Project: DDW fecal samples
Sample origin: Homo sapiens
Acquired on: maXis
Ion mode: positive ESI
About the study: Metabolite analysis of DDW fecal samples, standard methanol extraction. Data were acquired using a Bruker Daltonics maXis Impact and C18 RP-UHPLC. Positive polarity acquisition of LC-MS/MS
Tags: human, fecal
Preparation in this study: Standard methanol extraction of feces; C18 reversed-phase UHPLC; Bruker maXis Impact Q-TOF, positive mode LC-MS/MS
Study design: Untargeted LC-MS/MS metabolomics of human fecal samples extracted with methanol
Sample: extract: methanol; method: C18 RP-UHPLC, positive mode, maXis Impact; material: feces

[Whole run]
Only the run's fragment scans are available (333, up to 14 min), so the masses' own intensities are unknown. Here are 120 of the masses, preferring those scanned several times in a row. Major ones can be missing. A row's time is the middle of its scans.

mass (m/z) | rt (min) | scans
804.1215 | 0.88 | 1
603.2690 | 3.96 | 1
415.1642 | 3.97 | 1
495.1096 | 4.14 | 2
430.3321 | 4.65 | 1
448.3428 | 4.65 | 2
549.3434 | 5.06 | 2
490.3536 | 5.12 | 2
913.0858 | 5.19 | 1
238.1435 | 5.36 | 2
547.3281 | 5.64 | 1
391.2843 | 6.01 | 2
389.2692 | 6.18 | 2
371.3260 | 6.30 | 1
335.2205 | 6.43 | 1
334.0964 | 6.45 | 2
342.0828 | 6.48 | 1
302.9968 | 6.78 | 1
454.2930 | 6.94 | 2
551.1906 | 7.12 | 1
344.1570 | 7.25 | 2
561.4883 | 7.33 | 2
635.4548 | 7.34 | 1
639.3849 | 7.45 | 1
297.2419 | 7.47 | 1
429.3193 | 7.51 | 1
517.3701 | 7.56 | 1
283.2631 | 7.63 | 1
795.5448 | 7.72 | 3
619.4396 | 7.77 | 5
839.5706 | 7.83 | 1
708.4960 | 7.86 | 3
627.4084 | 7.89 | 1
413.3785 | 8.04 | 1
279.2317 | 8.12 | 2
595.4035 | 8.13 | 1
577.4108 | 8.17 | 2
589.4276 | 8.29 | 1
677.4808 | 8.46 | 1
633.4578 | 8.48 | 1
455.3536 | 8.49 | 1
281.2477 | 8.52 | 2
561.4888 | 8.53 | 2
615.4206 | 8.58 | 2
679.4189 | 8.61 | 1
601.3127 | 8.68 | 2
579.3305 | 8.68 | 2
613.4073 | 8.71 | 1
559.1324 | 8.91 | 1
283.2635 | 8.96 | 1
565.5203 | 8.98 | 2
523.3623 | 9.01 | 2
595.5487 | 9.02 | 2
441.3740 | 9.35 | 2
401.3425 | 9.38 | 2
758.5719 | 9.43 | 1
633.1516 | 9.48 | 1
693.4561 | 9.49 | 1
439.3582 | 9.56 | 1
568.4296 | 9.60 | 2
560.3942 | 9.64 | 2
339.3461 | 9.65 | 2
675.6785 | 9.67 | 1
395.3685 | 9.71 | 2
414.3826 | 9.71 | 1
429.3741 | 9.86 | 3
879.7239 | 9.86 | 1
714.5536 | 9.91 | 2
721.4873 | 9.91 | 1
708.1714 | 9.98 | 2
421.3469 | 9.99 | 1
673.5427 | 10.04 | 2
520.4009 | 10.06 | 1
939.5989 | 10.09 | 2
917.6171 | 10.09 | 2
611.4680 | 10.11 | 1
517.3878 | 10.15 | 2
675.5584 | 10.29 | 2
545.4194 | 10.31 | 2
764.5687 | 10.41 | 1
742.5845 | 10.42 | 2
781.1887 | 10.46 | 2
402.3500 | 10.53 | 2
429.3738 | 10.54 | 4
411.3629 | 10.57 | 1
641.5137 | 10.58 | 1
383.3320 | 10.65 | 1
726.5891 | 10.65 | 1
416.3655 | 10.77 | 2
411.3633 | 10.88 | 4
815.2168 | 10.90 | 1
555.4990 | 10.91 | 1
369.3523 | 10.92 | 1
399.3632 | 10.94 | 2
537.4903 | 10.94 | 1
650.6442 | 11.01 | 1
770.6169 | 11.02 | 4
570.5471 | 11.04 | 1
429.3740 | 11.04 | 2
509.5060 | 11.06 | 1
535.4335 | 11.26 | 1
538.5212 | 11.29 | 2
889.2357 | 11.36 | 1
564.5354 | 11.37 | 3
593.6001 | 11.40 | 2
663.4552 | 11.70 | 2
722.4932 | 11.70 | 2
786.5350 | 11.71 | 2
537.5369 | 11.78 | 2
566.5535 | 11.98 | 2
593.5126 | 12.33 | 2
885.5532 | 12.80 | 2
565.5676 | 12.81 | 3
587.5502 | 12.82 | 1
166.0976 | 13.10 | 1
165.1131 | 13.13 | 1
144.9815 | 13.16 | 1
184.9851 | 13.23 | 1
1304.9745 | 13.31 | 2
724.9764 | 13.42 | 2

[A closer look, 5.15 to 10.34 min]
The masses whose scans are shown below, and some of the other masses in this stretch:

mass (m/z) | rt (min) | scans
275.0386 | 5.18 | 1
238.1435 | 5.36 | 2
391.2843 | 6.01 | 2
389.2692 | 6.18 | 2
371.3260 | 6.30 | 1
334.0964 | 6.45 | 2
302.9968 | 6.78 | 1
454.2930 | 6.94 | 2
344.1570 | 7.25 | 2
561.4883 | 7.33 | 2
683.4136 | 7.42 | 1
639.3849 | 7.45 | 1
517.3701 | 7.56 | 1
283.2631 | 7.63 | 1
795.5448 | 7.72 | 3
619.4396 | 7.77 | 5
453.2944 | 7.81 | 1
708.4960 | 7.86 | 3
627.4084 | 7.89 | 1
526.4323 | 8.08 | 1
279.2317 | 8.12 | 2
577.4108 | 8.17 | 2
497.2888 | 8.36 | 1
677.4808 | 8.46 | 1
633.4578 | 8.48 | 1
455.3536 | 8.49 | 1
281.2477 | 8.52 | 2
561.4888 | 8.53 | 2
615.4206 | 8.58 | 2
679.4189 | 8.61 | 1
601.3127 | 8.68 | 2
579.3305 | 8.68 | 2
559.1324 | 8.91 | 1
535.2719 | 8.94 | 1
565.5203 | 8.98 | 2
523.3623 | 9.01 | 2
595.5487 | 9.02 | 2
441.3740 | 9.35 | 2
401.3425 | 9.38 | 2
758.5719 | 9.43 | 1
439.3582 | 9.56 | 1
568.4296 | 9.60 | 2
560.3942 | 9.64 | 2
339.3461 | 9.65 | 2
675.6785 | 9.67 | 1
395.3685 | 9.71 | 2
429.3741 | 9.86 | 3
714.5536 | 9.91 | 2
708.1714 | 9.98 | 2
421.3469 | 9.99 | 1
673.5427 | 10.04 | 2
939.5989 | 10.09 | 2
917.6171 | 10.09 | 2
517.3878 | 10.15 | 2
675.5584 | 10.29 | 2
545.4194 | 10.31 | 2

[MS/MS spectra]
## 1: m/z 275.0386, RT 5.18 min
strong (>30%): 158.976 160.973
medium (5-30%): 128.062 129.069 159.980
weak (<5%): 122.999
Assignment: Best ion formula, uncertain: C16H13Cl2+. Confidence 0.65.
Assigned peaks:
- m/z 122.999 C7H4Cl+
- m/z 129.069 C10H9+
- m/z 158.976 C7H5Cl2+

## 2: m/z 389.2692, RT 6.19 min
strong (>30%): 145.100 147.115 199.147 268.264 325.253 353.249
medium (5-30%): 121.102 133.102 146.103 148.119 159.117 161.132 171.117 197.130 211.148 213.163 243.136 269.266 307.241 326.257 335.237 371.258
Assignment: The ion is C24H37O4+. Confidence 1.00.
Assigned peaks:
- m/z 121.102 C9H13+
- m/z 133.102 C10H13+
- m/z 145.100 C11H13+
- m/z 159.117 C12H15+
- m/z 161.132 C12H17+
- m/z 171.117 C13H15+
- m/z 199.147 C15H19+
- m/z 211.148 C16H19+
- m/z 213.163 C16H21+
- m/z 243.136 C16H19O2+
- m/z 307.241 C23H31+
- m/z 325.253 C23H33O+ (CH2O2 + H2O lost)
- m/z 335.237 C24H31O+ (3 H2O lost)
- m/z 353.249 C24H33O2+ (2 H2O lost)
- m/z 371.258 C24H35O3+ (H2O lost)

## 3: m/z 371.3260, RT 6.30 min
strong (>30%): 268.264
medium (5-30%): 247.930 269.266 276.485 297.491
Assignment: Best ion formula, uncertain: C21H43N2O3+. Confidence 0.77.
Assigned peaks:
- m/z 268.264 C17H34NO+

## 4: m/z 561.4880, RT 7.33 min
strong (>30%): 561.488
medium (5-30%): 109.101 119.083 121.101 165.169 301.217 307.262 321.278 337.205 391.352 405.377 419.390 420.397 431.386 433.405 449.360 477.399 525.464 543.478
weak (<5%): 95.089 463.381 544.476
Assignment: Best ion formula, uncertain: C36H65O4+. Confidence 0.76.
Assigned peaks:
- m/z 109.101 C8H13+
- m/z 121.101 C9H13+
- m/z 301.217 C20H29O2+
- m/z 307.262 C20H35O2+
- m/z 321.278 C21H37O2+
- m/z 419.390 C28H51O2+
- m/z 431.386 C29H51O2+
- m/z 433.405 C29H53O2+
- m/z 449.360 C28H49O4+
- m/z 525.464 C36H61O2+ (2 H2O lost)
- m/z 543.478 C36H63O3+ (H2O lost)
- m/z 561.488 precursor

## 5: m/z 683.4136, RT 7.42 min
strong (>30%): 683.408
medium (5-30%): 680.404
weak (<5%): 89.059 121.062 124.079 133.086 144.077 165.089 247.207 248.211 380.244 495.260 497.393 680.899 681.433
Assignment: Fragments with one fitting formula: 133.086 C6H13O3+, 89.059 C4H9O2+. Formula: undetermined. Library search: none.

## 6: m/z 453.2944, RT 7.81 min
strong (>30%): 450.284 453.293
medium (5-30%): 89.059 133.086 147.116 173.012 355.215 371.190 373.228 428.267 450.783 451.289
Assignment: Fragments with one fitting formula: 147.116 C11H15+, 89.059 C4H9O2+. Formula: undetermined. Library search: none.

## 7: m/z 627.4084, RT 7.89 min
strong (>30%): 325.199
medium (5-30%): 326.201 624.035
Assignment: Best ion formula, uncertain: C32H60NaO10+. Confidence 0.87.

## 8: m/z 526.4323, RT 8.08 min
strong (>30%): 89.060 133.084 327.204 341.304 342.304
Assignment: Best ion formula, uncertain: C27H60NO8+. This spectrum alone may not be enough to confirm it.

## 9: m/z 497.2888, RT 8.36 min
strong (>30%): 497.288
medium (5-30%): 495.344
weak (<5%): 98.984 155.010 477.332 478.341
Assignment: Best ion formula, uncertain: C23H46O9P+.

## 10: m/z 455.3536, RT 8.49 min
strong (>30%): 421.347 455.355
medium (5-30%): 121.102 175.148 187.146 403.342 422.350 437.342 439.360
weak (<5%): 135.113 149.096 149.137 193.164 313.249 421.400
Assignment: The ion is C30H47O3+. A better scan would help confirm this.

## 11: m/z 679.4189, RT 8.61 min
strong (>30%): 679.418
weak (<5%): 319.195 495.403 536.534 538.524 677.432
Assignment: The ion is C39H60NaO8+. This ion alone may not settle the call.

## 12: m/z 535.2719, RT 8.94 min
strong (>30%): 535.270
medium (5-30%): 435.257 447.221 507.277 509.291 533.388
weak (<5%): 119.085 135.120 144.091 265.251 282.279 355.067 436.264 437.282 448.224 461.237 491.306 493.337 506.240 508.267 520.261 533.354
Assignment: Likely siloxane background ion. A better scan would help confirm this. Confidence 0.93.

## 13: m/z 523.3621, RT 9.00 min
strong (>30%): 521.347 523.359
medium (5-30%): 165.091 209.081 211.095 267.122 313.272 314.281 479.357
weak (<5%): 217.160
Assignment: The ion is C28H52NaO7+. Confidence 1.00.
Assigned peaks:
- m/z 165.091 C10H13O2+
- m/z 209.081 C11H13O4+
- m/z 217.160 C15H21O+
- m/z 267.122 C14H19O5+
- m/z 313.272 C19H37O3+
- m/z 523.359 precursor

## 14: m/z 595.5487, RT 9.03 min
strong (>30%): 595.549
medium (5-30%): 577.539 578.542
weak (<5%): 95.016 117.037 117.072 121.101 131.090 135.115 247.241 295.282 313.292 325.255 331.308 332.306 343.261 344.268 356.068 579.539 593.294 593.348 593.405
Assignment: Precursor loses H2O to 577.539. Fragments with one fitting formula: 121.101 C9H13+. Formula candidates: C38H75O2S+, score 0.11. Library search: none.

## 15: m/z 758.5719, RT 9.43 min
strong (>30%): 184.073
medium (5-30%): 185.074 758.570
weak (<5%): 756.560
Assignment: Ion C42H81NO8P+, likely [M+H]+ of C42H80NO8P; structure open. Confidence 0.98.
Assigned peaks:
- m/z 184.073 C5H15NO4P+
- m/z 758.570 precursor

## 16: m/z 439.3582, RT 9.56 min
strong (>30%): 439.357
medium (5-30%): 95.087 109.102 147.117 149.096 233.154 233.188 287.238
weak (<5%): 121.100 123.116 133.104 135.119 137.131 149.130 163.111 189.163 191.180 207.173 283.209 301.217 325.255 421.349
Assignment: Ion C30H47O2+, likely [M+H]+ of C30H46O2; structure open. Confidence 0.94.
Assigned peaks:
- m/z 95.087 C7H11+
- m/z 109.102 C8H13+
- m/z 123.116 C9H15+
- m/z 147.117 C11H15+
- m/z 149.096 C10H13O+
- m/z 163.111 C11H15O+
- m/z 189.163 C14H21+
- m/z 191.180 C14H23+
- m/z 207.173 C14H23O+
- m/z 233.154 C15H21O2+
- m/z 233.188 C16H25O+
- m/z 287.238 C20H31O+
- m/z 301.217 C20H29O2+
- m/z 439.357 precursor
Ranked candidates for C30H46O2 [M+H]+:
- 6% Olean-12-ene-3,11-dione, CC1(C)CCC2(C)CCC3(C)C(=CC(=O)C4C5(C)CCC(=O)C(C)(C)C5CCC43C)C2C1
- 5% CC1CCC2(C)CCC3(C)C(=CC(=O)C4C5(C)CCC(=O)C(C)(C)C5CCC43C)C2C1C
- 89% other

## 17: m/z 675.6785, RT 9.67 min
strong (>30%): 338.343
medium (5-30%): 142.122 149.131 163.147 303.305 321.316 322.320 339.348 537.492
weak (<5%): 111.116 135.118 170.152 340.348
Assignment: The ion is C44H87N2O2+. Confidence 0.99.
Assigned peaks:
- m/z 111.116 C8H15+
- m/z 142.122 C8H16NO+
- m/z 149.131 C11H17+
- m/z 303.305 C22H39+
- m/z 321.316 C22H41O+
- m/z 338.343 C22H44NO+

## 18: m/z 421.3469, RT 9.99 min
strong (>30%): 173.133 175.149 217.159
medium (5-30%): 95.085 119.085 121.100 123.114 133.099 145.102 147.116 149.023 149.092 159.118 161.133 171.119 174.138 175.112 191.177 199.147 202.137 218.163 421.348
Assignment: The ion is C30H45O+. Confidence 0.98.
Assigned peaks:
- m/z 95.085 C7H11+
- m/z 119.085 C9H11+
- m/z 121.100 C9H13+
- m/z 145.102 C11H13+
- m/z 147.116 C11H15+
- m/z 159.118 C12H15+
- m/z 161.133 C12H17+
- m/z 173.133 C13H17+
- m/z 175.112 C12H15O+
- m/z 175.149 C13H19+
- m/z 199.147 C15H19+
- m/z 217.159 C15H21O+
- m/z 421.348 precursor

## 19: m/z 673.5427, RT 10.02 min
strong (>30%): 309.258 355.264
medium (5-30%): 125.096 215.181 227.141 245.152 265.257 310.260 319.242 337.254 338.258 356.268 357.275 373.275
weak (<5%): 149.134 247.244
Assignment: Ion C42H73O6+, likely [M+H]+ of C42H72O6; structure open. Confidence 0.95. Likely class: Steroids and steroid derivatives.
Assigned peaks:
- m/z 125.096 C8H13O+
- m/z 215.181 C16H23+
- m/z 245.152 C16H21O2+
- m/z 309.258 C23H33+
- m/z 319.242 C24H31+
- m/z 337.254 C24H33O+
- m/z 355.264 C24H35O2+
- m/z 373.275 C24H37O3+
Ranked candidates for C42H72O6 [M+H]+:
- 9% CCCCCCC(O)CCCCCCCCCCC(=O)OC1CCC2(C)C(CCC3C2CC(=O)C2(C)C(C(C)CCC(=O)O)CCC32)C1 (in silico)
- 7% CCCCCCCCC=CCCCCCCCC(=O)OC1CCC2(C)C(C1)CC(O)C1C2CC(O)C2(C)C(C(C)CCC(=O)O)CCC12
- 84% other

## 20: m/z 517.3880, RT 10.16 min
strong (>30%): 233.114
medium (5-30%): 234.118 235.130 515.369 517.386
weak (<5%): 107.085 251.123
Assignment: Ion C30H54NaO5+, likely [M+Na]+ of C30H54O5; structure open. Confidence 0.88.
Assigned peaks:
- m/z 107.085 C8H11+
- m/z 233.114 C12H18NaO3+
- m/z 235.130 C12H20NaO3+
- m/z 517.386 precursor

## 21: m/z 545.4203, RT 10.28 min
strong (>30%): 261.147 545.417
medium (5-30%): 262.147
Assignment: Best ion formula, uncertain: C32H58NaO5+. A better scan would help confirm this. Confidence 0.72.

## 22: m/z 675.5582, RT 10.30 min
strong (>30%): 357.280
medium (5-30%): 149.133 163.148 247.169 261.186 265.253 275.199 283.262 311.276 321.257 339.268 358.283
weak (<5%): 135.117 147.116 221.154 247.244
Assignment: The ion is C42H75O6+. Confidence 0.90.
Assigned peaks:
- m/z 135.117 C10H15+
- m/z 149.133 C11H17+
- m/z 163.148 C12H19+
- m/z 221.154 C14H21O2+
- m/z 247.169 C16H23O2+
- m/z 261.186 C17H25O2+
- m/z 265.253 C18H33O+
- m/z 275.199 C18H27O2+
- m/z 283.262 C18H35O2+
- m/z 321.257 C24H33+
- m/z 339.268 C24H35O+
- m/z 357.280 C24H37O2+

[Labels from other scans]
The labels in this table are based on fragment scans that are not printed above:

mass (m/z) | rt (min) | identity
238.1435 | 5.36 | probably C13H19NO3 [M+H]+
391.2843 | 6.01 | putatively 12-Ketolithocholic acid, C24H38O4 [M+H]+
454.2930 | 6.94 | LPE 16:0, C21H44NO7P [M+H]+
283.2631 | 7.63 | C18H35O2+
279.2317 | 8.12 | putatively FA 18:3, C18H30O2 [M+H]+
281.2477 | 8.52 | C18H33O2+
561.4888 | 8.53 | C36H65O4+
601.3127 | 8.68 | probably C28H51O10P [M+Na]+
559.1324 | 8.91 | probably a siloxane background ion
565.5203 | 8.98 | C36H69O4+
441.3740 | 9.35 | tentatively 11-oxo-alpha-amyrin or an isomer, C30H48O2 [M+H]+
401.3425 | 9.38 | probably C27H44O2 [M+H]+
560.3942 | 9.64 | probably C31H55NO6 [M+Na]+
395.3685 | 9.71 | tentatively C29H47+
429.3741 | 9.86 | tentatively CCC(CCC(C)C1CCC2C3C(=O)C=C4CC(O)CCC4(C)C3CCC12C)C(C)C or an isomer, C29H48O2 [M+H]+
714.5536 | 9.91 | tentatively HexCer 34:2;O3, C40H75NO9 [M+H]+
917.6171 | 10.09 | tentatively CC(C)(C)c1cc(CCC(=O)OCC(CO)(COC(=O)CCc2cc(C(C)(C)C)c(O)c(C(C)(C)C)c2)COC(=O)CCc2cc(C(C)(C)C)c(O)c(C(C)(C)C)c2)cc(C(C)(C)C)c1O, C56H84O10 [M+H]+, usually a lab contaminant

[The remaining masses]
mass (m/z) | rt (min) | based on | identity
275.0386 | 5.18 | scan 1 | tentatively C16H13Cl2+
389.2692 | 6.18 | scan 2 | C24H37O4+
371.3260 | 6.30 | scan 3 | tentatively C21H43N2O3+
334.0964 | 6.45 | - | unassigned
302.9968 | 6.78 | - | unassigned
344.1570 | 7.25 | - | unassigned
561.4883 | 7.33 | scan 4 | tentatively C36H65O4+
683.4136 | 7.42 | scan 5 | unassigned
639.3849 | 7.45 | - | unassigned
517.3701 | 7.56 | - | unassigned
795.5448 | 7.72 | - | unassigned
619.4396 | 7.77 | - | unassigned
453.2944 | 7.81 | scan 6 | unassigned
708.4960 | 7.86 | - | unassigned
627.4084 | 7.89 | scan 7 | tentatively C32H60NaO10+
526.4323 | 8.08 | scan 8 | tentatively C27H60NO8+
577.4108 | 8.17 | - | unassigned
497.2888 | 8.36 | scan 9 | tentatively C23H46O9P+
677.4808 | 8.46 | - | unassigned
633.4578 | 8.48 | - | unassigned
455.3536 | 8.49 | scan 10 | probably C30H47O3+
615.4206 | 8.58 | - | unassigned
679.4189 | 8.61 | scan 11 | probably C39H60NaO8+
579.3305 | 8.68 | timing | probably [M+H]+ of the molecule that gives 601.3127 (C28H51O10P)
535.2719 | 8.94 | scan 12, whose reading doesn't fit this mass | unassigned
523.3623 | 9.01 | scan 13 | C28H52NaO7+
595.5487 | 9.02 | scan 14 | unassigned
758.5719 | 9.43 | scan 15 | probably C42H80NO8P [M+H]+
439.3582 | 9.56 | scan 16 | probably C30H46O2 [M+H]+
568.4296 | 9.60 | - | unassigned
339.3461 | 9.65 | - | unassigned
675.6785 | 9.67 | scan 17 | C44H87N2O2+
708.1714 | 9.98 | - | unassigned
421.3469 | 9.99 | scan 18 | C30H45O+
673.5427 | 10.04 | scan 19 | probably C42H72O6 [M+H]+
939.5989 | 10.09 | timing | probably [M+Na]+ of the molecule that gives 917.6171 (C56H84O10), usually a lab contaminant
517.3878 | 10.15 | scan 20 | probably C30H54O5 [M+Na]+
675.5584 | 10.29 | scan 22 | C42H75O6+
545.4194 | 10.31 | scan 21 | tentatively C32H58NaO5+

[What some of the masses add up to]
- At 8.68 min, 2 masses probably come from one molecule, C28H51O10P: 601.3127 [M+Na]+ and 579.3305 [M+H]+.
- At 10.09 min, 2 masses probably come from one molecule, tentatively CC(C)(C)c1cc(CCC(=O)OCC(CO)(COC(=O)CCc2cc(C(C)(C)C)c(O)c(C(C)(C)C)c2)COC(=O)CCc2cc(C(C)(C)C)c(O)c(C(C)(C)C)c2)cc(C(C)(C)C)c1O (C56H84O10), usually a lab contaminant: 917.6171 [M+H]+ and 939.5989 [M+Na]+.